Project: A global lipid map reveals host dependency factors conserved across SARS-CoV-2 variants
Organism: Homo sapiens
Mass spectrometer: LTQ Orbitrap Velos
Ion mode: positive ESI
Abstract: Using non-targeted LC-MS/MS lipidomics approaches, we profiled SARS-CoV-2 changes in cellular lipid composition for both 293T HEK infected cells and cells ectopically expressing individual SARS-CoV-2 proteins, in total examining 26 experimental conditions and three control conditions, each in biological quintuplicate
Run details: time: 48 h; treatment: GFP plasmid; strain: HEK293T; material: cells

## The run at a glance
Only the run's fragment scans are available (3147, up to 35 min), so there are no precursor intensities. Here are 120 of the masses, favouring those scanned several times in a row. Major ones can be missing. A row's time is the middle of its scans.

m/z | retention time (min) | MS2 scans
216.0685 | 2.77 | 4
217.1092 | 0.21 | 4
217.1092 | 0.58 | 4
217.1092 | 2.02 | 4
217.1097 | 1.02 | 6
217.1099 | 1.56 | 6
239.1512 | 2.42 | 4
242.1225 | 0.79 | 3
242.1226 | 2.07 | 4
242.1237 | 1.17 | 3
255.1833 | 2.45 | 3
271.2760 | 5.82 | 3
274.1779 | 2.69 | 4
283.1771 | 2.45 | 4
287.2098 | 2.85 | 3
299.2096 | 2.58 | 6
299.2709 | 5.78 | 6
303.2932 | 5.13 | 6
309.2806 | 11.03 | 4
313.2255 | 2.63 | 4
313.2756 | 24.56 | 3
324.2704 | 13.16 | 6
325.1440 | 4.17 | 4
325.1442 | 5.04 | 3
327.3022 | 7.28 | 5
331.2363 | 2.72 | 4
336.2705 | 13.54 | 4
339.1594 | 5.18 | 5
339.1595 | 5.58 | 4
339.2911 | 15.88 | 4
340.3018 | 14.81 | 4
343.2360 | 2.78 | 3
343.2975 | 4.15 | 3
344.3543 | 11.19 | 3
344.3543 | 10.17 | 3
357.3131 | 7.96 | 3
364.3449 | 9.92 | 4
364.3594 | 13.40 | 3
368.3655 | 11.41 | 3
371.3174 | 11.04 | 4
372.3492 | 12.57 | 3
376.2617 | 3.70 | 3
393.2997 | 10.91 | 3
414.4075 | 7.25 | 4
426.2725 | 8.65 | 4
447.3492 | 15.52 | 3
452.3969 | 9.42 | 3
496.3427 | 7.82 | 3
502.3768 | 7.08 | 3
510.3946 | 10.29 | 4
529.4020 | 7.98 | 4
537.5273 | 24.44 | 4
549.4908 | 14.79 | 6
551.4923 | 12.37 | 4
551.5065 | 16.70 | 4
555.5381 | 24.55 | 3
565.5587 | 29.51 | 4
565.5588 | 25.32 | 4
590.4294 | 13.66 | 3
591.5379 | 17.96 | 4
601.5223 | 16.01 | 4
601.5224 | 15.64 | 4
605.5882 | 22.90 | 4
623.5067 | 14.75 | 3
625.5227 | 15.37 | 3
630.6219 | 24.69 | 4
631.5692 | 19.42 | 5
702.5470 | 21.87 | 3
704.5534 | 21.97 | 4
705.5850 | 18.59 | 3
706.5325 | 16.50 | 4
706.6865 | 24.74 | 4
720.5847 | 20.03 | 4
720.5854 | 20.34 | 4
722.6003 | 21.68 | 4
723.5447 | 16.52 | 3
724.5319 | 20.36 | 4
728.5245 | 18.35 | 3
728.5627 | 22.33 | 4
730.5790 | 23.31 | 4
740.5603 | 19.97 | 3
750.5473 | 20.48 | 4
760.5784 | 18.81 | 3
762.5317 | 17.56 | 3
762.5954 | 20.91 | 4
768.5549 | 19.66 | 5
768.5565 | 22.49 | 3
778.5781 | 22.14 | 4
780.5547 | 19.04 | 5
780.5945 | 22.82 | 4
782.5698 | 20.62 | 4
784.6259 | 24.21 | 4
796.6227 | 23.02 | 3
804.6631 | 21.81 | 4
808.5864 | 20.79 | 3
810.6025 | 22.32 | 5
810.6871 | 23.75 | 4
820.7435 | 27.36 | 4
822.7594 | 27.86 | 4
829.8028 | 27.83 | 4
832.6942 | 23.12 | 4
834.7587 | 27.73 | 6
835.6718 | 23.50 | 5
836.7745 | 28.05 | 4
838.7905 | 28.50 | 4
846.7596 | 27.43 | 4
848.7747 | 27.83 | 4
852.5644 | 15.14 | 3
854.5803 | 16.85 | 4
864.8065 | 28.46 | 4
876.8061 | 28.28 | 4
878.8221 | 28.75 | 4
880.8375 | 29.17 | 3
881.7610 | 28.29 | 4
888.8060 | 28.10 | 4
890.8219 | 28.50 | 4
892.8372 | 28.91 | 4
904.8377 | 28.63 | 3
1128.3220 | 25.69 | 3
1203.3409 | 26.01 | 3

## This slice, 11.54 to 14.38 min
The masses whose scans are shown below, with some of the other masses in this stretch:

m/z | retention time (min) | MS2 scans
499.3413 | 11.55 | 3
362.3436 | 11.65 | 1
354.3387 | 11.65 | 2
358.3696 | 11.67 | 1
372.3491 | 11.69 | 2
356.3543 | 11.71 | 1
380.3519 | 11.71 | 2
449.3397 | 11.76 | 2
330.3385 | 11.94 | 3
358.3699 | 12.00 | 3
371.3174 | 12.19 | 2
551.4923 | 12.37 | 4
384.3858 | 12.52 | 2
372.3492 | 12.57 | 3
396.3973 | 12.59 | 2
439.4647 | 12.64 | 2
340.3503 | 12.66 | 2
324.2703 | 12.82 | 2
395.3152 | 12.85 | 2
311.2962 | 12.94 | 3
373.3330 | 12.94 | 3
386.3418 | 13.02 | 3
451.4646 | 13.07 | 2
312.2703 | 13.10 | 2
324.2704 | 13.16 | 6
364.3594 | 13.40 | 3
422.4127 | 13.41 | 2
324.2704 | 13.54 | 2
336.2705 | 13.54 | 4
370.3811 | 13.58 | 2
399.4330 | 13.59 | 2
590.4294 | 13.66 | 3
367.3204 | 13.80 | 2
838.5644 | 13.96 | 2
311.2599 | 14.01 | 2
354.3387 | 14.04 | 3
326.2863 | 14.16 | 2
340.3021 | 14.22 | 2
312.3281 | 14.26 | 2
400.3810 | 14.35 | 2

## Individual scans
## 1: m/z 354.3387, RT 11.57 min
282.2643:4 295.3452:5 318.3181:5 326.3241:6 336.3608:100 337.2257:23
Ion formula probably C22H44NO2+. Some main peaks are unassigned, so the spectrum may be mixed.

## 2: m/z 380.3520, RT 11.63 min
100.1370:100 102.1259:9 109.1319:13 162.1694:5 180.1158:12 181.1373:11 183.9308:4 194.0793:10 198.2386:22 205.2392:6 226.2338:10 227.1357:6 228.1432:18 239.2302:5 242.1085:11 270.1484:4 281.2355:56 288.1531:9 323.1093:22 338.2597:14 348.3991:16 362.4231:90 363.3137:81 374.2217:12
Ion formula probably C22H47NNaO2+. Another ion of the same compound would help confirm this. Some main peaks are unassigned, so the spectrum may be mixed.

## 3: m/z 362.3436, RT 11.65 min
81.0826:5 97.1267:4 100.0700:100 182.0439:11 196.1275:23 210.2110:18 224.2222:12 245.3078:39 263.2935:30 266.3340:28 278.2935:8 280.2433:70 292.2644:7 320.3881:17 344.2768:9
Ion formula probably C24H44NO+. A better scan would help confirm this. Some main peaks are unassigned, so the spectrum may be mixed.

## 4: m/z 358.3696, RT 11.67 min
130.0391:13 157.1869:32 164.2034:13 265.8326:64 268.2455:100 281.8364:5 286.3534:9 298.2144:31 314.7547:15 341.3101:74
Ion formula probably C22H48NO2+.

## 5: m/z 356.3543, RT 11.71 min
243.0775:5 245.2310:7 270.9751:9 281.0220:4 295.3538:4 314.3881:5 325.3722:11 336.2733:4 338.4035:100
The ion is C22H46NO2+. Some main peaks are unassigned, so the spectrum may be mixed.

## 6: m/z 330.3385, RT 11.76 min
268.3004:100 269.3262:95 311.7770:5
The ion is C20H44NO2+.

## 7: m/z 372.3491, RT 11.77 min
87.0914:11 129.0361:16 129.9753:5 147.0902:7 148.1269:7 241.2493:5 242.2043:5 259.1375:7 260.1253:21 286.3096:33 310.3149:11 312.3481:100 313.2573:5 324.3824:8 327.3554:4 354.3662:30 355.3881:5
Ion formula probably C22H46NO3+.

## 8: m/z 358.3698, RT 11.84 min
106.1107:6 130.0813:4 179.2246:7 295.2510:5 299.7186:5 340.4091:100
Ion formula probably C22H48NO2+. Some main peaks are unassigned, so the spectrum may be mixed.

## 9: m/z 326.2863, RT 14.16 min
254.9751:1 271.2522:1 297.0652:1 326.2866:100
Ion formula probably C23H36N+. A better scan would help confirm this.

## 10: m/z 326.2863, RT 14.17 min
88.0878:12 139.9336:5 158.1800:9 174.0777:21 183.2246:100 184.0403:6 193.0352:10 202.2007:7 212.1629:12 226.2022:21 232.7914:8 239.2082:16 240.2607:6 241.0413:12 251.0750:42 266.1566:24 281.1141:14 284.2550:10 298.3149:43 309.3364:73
Ion formula probably C23H36N+. A better scan would help confirm this. Some main peaks are unassigned, so the spectrum may be mixed.

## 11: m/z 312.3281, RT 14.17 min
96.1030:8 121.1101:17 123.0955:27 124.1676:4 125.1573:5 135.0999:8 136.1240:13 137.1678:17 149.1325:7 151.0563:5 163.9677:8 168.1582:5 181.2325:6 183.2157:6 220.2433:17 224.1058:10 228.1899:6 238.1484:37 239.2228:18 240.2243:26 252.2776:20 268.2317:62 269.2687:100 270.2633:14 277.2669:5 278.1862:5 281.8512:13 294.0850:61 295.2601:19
Ion formula probably C20H42NO+. A better scan would help confirm this. Some main peaks are unassigned, so the spectrum may be mixed.

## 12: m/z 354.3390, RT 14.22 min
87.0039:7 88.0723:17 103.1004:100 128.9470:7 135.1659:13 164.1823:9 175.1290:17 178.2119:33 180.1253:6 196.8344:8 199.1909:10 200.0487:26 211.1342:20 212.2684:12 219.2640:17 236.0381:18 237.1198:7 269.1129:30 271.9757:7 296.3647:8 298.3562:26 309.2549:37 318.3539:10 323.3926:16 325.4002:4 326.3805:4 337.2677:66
Ion formula probably C22H44NO2+. A better scan would help confirm this. Some main peaks are unassigned, so the spectrum may be mixed.

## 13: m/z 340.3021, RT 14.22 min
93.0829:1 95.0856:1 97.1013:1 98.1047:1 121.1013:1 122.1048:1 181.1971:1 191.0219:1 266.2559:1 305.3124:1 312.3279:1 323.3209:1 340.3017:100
Ion formula probably C24H38N+. A better scan would help confirm this.

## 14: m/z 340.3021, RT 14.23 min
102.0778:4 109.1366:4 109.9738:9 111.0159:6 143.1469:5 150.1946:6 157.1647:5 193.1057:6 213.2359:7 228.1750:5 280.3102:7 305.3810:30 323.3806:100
Ion formula probably C24H38N+. A better scan would help confirm this. Some main peaks are unassigned, so the spectrum may be mixed.

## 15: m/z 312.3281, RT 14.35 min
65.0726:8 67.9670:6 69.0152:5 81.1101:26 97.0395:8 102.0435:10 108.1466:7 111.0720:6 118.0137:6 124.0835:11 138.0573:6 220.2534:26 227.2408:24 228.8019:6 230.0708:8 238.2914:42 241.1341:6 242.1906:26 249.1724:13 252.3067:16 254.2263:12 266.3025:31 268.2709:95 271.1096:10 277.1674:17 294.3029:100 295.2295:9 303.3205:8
Ion formula probably C20H42NO+. A better scan would help confirm this. Some main peaks are unassigned, so the spectrum may be mixed.

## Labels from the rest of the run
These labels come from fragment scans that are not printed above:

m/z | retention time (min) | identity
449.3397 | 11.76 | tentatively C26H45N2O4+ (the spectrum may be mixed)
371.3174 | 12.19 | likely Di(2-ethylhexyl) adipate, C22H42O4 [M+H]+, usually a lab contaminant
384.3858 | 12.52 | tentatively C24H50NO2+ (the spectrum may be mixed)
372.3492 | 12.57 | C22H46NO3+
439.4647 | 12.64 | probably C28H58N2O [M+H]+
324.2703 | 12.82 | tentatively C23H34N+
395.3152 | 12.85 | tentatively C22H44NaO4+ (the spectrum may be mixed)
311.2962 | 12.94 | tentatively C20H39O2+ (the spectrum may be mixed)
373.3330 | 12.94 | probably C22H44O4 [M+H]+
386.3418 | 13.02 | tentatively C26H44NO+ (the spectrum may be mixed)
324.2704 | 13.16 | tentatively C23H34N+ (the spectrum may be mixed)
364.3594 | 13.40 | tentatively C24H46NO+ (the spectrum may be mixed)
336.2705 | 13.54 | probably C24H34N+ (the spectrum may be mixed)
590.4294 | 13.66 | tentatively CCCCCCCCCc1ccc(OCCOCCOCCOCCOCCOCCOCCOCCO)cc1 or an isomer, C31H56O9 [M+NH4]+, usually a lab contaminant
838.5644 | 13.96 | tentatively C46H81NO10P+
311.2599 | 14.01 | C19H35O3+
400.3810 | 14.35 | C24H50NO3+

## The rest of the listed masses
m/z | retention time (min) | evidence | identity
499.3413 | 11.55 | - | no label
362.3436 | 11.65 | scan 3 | tentatively C24H44NO+ (the spectrum may be mixed)
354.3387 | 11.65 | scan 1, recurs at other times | tentatively C22H44NO2+ (the spectrum may be mixed) (perhaps background, or a peak's tail)
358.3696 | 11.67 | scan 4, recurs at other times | tentatively C22H48NO2+ (perhaps background, or a peak's tail)
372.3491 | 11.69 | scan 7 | tentatively C22H46NO3+
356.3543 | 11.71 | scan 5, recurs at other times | probably C22H46NO2+ (the spectrum may be mixed) (perhaps background, or a peak's tail)
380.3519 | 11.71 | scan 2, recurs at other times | tentatively C22H47NNaO2+ (the spectrum may be mixed) (perhaps background, or a peak's tail)
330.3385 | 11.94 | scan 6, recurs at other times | probably C20H44NO2+ (perhaps background, or a peak's tail)
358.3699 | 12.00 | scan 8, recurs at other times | tentatively C22H48NO2+ (the spectrum may be mixed) (perhaps background, or a peak's tail)
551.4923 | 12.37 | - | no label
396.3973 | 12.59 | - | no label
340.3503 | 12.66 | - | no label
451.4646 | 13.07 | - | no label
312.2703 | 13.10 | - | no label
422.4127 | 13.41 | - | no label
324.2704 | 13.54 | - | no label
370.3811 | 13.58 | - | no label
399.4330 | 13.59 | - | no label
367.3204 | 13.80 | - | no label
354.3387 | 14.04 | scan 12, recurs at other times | tentatively C22H44NO2+ (the spectrum may be mixed) (perhaps background, or a peak's tail)
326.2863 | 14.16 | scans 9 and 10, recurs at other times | tentatively C23H36N+ (perhaps background, or a peak's tail)
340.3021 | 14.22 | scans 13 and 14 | tentatively C24H38N+
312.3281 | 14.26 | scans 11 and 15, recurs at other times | tentatively C20H42NO+ (the spectrum may be mixed) (perhaps background, or a peak's tail)